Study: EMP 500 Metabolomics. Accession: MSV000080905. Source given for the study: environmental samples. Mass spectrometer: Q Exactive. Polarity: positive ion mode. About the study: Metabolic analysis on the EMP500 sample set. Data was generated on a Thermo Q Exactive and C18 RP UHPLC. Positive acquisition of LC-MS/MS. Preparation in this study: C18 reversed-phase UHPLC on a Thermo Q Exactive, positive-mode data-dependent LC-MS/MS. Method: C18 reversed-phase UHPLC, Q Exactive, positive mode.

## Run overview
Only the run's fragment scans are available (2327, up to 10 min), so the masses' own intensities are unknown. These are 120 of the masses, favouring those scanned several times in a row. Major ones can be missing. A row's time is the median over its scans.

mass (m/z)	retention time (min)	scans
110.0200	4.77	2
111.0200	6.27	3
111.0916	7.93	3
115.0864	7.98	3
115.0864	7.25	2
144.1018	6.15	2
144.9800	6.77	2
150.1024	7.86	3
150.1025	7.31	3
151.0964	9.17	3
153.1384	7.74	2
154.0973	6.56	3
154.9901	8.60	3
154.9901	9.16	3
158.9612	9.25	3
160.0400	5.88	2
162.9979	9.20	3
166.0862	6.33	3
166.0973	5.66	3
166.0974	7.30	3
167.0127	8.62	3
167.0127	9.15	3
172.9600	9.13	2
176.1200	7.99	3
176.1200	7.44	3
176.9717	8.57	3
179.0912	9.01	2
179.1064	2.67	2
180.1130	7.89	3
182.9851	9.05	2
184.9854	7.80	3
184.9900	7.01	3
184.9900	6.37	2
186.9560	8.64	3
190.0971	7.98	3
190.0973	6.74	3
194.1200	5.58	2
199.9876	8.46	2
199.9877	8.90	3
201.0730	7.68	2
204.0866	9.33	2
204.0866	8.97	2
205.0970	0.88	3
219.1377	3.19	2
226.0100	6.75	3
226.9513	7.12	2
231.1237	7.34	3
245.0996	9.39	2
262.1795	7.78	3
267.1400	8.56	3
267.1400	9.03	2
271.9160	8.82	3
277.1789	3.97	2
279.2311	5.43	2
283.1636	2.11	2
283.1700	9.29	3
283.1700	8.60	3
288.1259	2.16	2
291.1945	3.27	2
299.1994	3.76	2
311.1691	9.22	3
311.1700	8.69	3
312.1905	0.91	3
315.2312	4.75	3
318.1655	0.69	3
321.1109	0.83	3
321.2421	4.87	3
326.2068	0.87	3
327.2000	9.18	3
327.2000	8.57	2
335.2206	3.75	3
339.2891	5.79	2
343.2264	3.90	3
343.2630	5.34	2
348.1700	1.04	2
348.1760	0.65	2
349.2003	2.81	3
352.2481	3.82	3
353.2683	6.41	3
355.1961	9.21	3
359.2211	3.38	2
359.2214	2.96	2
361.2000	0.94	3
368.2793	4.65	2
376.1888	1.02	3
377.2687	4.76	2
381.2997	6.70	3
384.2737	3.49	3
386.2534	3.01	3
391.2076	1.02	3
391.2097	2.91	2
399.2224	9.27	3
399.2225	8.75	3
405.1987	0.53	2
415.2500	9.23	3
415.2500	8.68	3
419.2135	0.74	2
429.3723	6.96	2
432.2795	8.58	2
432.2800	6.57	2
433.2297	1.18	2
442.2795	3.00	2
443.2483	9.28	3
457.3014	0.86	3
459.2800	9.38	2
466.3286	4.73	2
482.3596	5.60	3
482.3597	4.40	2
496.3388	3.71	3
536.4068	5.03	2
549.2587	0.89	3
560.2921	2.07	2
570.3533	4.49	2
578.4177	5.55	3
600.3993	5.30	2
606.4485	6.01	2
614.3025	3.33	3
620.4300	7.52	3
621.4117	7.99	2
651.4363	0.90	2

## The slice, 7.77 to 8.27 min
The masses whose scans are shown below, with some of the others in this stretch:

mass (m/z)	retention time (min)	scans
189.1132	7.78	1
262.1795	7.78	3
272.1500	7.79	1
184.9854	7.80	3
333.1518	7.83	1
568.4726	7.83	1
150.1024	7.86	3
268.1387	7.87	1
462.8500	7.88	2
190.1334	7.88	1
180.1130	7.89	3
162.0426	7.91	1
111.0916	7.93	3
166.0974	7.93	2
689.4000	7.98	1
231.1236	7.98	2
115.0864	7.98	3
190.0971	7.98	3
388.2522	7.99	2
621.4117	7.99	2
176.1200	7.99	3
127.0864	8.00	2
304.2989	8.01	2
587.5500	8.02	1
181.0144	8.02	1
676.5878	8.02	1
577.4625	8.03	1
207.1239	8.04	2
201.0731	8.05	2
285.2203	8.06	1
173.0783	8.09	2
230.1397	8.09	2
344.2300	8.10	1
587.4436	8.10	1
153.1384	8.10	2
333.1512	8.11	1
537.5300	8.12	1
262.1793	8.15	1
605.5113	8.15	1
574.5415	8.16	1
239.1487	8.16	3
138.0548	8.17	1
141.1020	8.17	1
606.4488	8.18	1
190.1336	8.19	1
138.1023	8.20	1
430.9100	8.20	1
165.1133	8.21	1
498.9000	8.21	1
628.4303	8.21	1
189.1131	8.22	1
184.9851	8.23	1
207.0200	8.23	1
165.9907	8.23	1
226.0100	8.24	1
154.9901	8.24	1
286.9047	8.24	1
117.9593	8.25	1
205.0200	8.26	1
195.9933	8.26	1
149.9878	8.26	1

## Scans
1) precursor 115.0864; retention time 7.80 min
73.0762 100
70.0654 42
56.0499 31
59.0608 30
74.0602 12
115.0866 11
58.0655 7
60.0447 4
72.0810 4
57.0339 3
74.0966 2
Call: Likely formula C5H10N2O ([M+H]+, ion C5H11N2O+).
Peak assignments:
115.0866: precursor
74.0602: C3H8NO+ (C2H3N lost)
73.0762: C3H9N2+ (C2H2O lost)
70.0654: C4H8N+ (CH3NO lost)
60.0447: C2H6NO+ (C3H5N lost)
59.0608: C2H7N2+ (C3H4O lost)
58.0655: C3H8N+ (C2H3NO lost)
56.0499: C3H6N+ (C2H5NO lost)
Candidates for C5H10N2O [M+H]+, with the chance of each:
N-(1-aminopropylidene)acetamide, CCC(N)=NC(C)=O: 10%
N-ethanimidoyl-N-methylacetamide, CC(=N)N(C)C(C)=O: 5%
other: 85%

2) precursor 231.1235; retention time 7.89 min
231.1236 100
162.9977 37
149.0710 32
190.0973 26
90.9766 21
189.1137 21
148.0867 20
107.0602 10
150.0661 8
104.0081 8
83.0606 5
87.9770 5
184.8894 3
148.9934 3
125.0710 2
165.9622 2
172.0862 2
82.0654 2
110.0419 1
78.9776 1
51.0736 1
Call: Ion formula C12H15N4O+; adduct and structure open. This scan alone may not settle the call.
Peak assignments:
231.1236: precursor
190.0973: C10H12N3O+ (C2H3N lost)
189.1137: C10H13N4+ (C2H2O lost)
172.0862: C10H10N3+ (C2H5NO lost)
150.0661: C7H8N3O+ (C5H7N lost)
149.0710: C8H9N2O+ (C4H6N2 lost)
148.0867: C8H10N3+ (C4H5NO lost)
125.0710: C6H9N2O+
107.0602: C6H7N2+
83.0606: C4H7N2+
82.0654: C5H8N+

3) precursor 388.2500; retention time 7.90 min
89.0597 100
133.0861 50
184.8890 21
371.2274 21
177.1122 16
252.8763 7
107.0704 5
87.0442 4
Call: Tentative formulas, best first: C20H38NO4S+, score 0.65. Assuming C20H38NO4S+: assigned ions: 107.0704 C4H11O3+, 87.0442 C4H7O2+.

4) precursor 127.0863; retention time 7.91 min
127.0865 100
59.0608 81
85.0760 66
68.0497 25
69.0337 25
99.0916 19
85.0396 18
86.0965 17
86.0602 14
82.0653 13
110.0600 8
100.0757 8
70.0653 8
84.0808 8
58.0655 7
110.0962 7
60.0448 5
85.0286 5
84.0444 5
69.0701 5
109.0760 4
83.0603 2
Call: Likely formula C6H10N2O ([M+H]+, ion C6H11N2O+).
Peak assignments:
127.0865: precursor
110.0600: C6H8NO+ (NH3 lost)
109.0760: C6H9N2+ (H2O lost)
100.0757: C5H10NO+ (HCN lost)
99.0916: C5H11N2+ (CO lost)
86.0602: C4H8NO+ (C2H3N lost)
85.0760: C4H9N2+ (C2H2O lost)
85.0396: C3H5N2O+ (C3H6 lost)
84.0808: C5H10N+ (HNCO lost)
84.0444: C4H6NO+ (C2H5N lost)
82.0653: C5H8N+ (CH3NO lost)
70.0653: C4H8N+ (C2H3NO lost)
69.0701: C5H9+ (CH2N2O lost)
69.0337: C4H5O+ (C2H6N2 lost)
68.0497: C4H6N+ (C2H5NO lost)
60.0448: C2H6NO+ (C4H5N lost)
59.0608: C2H7N2+ (C4H4O lost)
58.0655: C3H8N+ (C3H3NO lost)
Candidates for C6H10N2O [M+H]+, with the chance of each:
2,4-dimethyl-4,5-dihydro-1H-pyrimidin-6-one, CC1=NC(C)CC(=O)N1: 45%
2-methyl-1,4,5,6-tetrahydro-1,3-diazepin-7-one, CC1=NCCCC(=O)N1: 6%
other: 49%

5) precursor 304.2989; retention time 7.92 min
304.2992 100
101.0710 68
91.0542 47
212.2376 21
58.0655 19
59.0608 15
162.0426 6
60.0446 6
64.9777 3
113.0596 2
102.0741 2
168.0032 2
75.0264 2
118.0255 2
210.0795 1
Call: Ion formula C21H38N+; adduct and structure open. Likely class: Benzene and substituted derivatives.
Peak assignments:
304.2992: precursor
212.2376: C14H30N+ (C7H8 lost)
91.0542: C7H7+
58.0655: C3H8N+

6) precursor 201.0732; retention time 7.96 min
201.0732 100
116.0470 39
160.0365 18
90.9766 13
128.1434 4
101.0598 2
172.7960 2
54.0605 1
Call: Small ions: 101.0598 C5H9O2+.

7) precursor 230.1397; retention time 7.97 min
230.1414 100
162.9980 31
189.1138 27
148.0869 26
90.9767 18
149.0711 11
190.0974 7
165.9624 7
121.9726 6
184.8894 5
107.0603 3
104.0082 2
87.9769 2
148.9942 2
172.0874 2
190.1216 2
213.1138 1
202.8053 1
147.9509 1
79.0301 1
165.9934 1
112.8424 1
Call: Tentative composition C12H16N5+. This scan alone may not settle the call.

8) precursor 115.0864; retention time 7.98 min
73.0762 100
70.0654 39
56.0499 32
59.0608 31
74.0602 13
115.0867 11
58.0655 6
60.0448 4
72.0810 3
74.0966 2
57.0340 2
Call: Likely formula C5H10N2O ([M+H]+, ion C5H11N2O+).
Peak assignments:
115.0867: precursor
74.0602: C3H8NO+ (C2H3N lost)
73.0762: C3H9N2+ (C2H2O lost)
70.0654: C4H8N+ (CH3NO lost)
60.0448: C2H6NO+ (C3H5N lost)
59.0608: C2H7N2+ (C3H4O lost)
58.0655: C3H8N+ (C2H3NO lost)
56.0499: C3H6N+ (C2H5NO lost)
Candidates for C5H10N2O [M+H]+, with the chance of each:
N-(1-aminopropylidene)acetamide, CCC(N)=NC(C)=O: 10%
N-ethanimidoyl-N-methylacetamide, CC(=N)N(C)C(C)=O: 5%
other: 85%

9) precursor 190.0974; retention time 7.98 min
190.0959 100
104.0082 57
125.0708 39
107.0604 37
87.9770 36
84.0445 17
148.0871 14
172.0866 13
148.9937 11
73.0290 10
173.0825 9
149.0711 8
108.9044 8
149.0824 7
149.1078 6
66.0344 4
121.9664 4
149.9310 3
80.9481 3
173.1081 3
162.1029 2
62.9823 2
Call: Tentative composition C10H12N3O+.

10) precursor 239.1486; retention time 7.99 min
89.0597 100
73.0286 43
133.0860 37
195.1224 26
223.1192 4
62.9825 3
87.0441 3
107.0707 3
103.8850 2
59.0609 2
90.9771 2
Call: [M+H]+ of C10H22O6, probably pentaethylene glycol, OCCOCCOCCOCCOCCO. Likely class: Organooxygen compounds.
Peak assignments:
195.1224: C8H19O5+ (C2H4O lost)
133.0860: C6H13O3+
89.0597: C4H9O2+
73.0286: C3H5O2+
Candidates for C10H22O6 [M+H]+, with the chance of each:
pentaethylene glycol, OCCOCCOCCOCCOCCO: 88%
other: 12%

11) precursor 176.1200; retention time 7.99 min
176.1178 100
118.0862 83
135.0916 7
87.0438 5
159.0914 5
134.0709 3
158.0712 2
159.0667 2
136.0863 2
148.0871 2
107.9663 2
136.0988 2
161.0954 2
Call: Likely formula C10H13N3 ([M+H]+, ion C10H14N3+).

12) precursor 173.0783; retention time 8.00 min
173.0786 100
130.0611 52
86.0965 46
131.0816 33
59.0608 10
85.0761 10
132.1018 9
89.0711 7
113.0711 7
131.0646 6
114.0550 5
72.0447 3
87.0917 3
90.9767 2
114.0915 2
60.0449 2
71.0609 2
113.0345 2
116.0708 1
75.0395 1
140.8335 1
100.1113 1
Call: Small ions: 131.0816 C5H11N2O2+, 114.0550 C5H8NO2+, 113.0711 C5H9N2O+.

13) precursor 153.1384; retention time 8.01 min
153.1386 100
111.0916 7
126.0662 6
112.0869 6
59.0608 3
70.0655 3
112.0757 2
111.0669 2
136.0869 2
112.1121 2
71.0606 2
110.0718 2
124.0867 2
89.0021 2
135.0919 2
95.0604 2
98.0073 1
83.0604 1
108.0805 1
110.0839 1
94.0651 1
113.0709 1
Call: Tentative composition C9H17N2+.

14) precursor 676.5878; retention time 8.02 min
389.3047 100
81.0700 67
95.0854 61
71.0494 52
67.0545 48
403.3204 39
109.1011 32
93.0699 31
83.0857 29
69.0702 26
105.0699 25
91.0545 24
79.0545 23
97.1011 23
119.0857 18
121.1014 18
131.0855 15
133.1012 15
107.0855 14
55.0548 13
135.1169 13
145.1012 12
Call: Tentative formulas, best first: C42H78NO5+, score 0.82. If right, neutral C42H74O5, [M+NH4]+. Assuming C42H78NO5+: assigned product ions: 403.3204 C26H43O3+, 389.3047 C25H41O3+, 145.1012 C11H13+, 135.1169 C10H15+, 133.1012 C10H13+, 131.0855 C10H11+, 121.1014 C9H13+, 119.0857 C9H11+, 109.1011 C8H13+, 107.0855 C8H11+, 105.0699 C8H9+, 97.1011 C7H13+, 95.0854 C7H11+, 93.0699 C7H9+, 91.0545 C7H7+, 83.0857 C6H11+, 81.0700 C6H9+, 79.0545 C6H7+, 71.0494 C4H7O+, 69.0702 C5H9+, 67.0545 C5H7+, 55.0548 C4H7+.

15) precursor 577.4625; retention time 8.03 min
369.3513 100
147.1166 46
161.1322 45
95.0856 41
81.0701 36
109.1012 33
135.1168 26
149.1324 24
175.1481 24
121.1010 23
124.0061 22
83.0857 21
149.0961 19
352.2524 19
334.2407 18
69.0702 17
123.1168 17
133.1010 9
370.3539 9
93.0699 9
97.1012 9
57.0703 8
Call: Small ions: 161.1322 C12H17+, 149.1324 C11H17+, 149.0961 C10H13O+, 147.1166 C11H15+, 135.1168 C10H15+, 133.1010 C10H13+, 123.1168 C9H15+, 121.1010 C9H13+, 109.1012 C8H13+, 97.1012 C7H13+, 95.0856 C7H11+, 93.0699 C7H9+, 83.0857 C6H11+, 81.0701 C6H9+, 69.0702 C5H9+, 57.0703 C4H9+.

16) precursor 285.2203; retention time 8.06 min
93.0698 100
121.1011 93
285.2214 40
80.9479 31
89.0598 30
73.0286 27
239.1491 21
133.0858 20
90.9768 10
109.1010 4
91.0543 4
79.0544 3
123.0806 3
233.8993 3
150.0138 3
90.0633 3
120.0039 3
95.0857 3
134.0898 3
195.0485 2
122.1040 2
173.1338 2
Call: Small ions: 121.1011 C9H13+, 93.0698 C7H9+, 73.0286 C3H5O2+.

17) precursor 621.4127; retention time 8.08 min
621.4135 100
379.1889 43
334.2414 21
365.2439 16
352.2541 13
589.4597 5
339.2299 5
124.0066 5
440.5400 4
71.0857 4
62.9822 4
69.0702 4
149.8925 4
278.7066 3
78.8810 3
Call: Tentative formulas, best first: C32H62O9P+, score 0.20. Small ions: 71.0857 C5H11+, 69.0702 C5H9+.

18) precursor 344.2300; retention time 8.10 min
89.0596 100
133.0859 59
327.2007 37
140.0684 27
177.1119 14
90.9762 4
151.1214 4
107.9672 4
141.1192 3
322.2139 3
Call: Small ions: 133.0859 C6H13O3+, 89.0596 C4H9O2+. Possible markers: 133.0859 (polyethylene glycol unit), 89.0596 (polyethylene glycol unit).

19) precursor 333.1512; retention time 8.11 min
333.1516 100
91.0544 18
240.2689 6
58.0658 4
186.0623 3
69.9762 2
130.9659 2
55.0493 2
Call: Ion formula C13H26NaO8+; adduct and structure open. This ion alone may not settle the call.

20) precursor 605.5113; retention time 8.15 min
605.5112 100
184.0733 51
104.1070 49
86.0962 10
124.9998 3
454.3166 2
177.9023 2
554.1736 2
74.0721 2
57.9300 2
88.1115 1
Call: Small ions: 104.1070 C5H14NO+, 86.0962 C5H12N+. Possible markers: 104.1070 (choline).

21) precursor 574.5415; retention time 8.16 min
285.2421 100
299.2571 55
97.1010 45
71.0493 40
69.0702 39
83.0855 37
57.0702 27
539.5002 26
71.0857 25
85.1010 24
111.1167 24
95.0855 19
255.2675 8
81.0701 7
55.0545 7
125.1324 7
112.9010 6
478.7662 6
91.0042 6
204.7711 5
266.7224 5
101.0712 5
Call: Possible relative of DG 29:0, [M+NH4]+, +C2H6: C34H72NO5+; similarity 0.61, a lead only. Tentative formulas, best first: C34H72NO5+, score 0.28. Small ions: 125.1324 C9H17+, 111.1167 C8H15+, 101.0712 C4H9N2O+, 97.1010 C7H13+, 95.0855 C7H11+, 85.1010 C6H13+, 83.0855 C6H11+, 81.0701 C6H9+, 71.0857 C5H11+, 71.0493 C4H7O+, 69.0702 C5H9+, 57.0702 C4H9+, 55.0545 C4H7+.

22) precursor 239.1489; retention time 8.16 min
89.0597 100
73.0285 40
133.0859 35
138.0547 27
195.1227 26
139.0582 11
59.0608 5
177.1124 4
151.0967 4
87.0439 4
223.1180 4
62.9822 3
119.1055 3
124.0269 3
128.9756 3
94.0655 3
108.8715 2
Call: [M+H]+ of C10H22O6, probably pentaethylene glycol, OCCOCCOCCOCCOCCO. Likely class: Organooxygen compounds.
Peak assignments:
195.1227: C8H19O5+ (C2H4O lost)
177.1124: C8H17O4+ (C2H6O2 lost)
133.0859: C6H13O3+
89.0597: C4H9O2+
73.0285: C3H5O2+
Candidates for C10H22O6 [M+H]+, with the chance of each:
pentaethylene glycol, OCCOCCOCCOCCOCCO: 86%
other: 14%

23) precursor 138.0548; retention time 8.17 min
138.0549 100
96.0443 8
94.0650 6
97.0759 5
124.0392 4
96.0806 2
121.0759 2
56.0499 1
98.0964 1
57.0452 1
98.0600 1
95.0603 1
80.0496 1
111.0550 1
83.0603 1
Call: Ion formula C7H8NO2+; adduct and structure open. Likely class: Pyridines and derivatives.
Peak assignments:
138.0549: precursor
124.0392: C6H6NO2+ (CH2 lost)
96.0443: C5H6NO+ (C2H2O lost)
94.0650: C6H8N+ (CO2 lost)
80.0496: C5H6N+ (C2H2O2 lost)
56.0499: C3H6N+ (C4H2O2 lost)

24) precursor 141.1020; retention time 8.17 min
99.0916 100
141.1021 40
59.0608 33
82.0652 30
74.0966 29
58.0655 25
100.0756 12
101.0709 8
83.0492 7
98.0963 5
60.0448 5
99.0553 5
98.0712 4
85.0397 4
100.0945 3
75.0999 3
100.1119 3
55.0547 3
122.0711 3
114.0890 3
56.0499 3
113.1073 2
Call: Ion formula C7H13N2O+; adduct and structure open.
Peak assignments:
141.1021: precursor
101.0709: C4H9N2O+ (C3H4 lost)
100.0756: C5H10NO+ (C2H3N lost)
99.0916: C5H11N2+ (C2H2O lost)
99.0553: C4H7N2O+ (C3H6 lost)
98.0963: C6H12N+ (HNCO lost)
83.0492: C5H7O+ (C2H6N2 lost)
82.0652: C5H8N+ (C2H5NO lost)
74.0966: C4H12N+ (C3HNO lost)
60.0448: C2H6NO+ (C5H7N lost)
59.0608: C2H7N2+ (C5H6O lost)
58.0655: C3H8N+ (C4H5NO lost)

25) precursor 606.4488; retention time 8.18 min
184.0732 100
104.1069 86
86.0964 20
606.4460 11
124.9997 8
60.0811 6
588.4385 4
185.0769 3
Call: lysophosphatidylcholine; LPC 24:1; C32H64NO7P; [M+H]+.
Peak assignments:
606.4460: precursor
184.0732: C5H15NO4P+
124.9997: C2H6O4P+
104.1069: C5H14NO+
86.0964: C5H12N+
60.0811: C3H10N+

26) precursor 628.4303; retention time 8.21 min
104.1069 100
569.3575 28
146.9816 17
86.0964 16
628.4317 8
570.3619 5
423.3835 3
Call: Appears at about the same time as scan 25, and together they fit one molecule, C32H64NO7P, as [M+H]+ there and [M+Na]+ here. Lipid LPC 24:1 (C32H64NO7P, [M+Na]+); chains and positions are not fixed.
Peak assignments:
628.4317: precursor
569.3575: C29H55NaO7P+ (C3H9N lost)
146.9816: C2H5NaO4P+
104.1069: C5H14NO+
86.0964: C5H12N+

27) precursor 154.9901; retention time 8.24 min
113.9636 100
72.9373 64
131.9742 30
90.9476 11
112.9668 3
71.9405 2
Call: Likely inorganic or metal-containing ion.

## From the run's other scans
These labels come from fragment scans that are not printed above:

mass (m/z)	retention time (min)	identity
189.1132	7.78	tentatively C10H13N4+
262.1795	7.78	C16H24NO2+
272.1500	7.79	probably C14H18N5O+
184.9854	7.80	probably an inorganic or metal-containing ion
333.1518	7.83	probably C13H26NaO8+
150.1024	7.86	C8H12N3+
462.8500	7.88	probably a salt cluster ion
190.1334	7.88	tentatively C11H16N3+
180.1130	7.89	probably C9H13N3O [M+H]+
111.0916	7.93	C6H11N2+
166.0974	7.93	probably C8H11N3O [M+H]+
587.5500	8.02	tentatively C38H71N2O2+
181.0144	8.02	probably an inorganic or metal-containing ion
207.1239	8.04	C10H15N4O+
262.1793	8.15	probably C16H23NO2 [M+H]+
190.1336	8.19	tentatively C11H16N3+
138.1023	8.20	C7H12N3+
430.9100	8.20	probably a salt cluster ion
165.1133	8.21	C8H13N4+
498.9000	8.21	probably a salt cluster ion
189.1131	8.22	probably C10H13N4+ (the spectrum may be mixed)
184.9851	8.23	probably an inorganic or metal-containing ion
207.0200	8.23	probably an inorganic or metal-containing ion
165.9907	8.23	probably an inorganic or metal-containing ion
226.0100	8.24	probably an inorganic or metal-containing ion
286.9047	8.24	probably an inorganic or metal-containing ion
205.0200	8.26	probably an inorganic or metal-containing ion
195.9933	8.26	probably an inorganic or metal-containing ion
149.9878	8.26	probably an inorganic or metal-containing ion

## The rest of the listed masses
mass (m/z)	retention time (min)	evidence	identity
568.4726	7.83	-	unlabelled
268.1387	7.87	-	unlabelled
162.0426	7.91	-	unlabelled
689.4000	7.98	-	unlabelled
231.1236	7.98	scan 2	probably C12H15N4O+
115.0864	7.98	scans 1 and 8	probably C5H10N2O [M+H]+
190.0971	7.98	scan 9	tentatively C10H12N3O+
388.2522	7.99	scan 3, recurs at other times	unlabelled (perhaps background, or a peak's tail)
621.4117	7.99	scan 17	unlabelled
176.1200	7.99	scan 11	probably C10H13N3 [M+H]+
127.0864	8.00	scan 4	probably C6H10N2O [M+H]+
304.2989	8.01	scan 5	C21H38N+
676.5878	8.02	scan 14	unlabelled
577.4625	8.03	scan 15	unlabelled
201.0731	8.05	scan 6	unlabelled
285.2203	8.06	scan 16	unlabelled
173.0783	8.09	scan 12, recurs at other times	unlabelled (perhaps background, or a peak's tail)
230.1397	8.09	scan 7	tentatively C12H16N5+
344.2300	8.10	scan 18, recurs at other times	unlabelled (perhaps background, or a peak's tail)
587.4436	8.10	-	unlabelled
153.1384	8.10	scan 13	tentatively C9H17N2+
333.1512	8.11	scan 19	probably C13H26NaO8+
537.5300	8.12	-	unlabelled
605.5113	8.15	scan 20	unlabelled
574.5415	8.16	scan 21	unlabelled
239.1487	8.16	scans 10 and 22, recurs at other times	likely pentaethylene glycol, C10H22O6 [M+H]+, usually a lab contaminant (perhaps background, or a peak's tail)
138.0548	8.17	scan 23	C7H8NO2+
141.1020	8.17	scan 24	C7H13N2O+
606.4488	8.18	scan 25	LPC 24:1, C32H64NO7P [M+H]+
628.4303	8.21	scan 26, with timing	probably [M+Na]+ of the molecule that gives 606.4488 (LPC 24:1)
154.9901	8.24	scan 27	probably an inorganic or metal-containing ion
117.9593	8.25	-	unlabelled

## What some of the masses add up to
- At 8.18 min, 2 masses probably come from one molecule, LPC 24:1 (C32H64NO7P): 606.4488 [M+H]+ and 628.4303 [M+Na]+.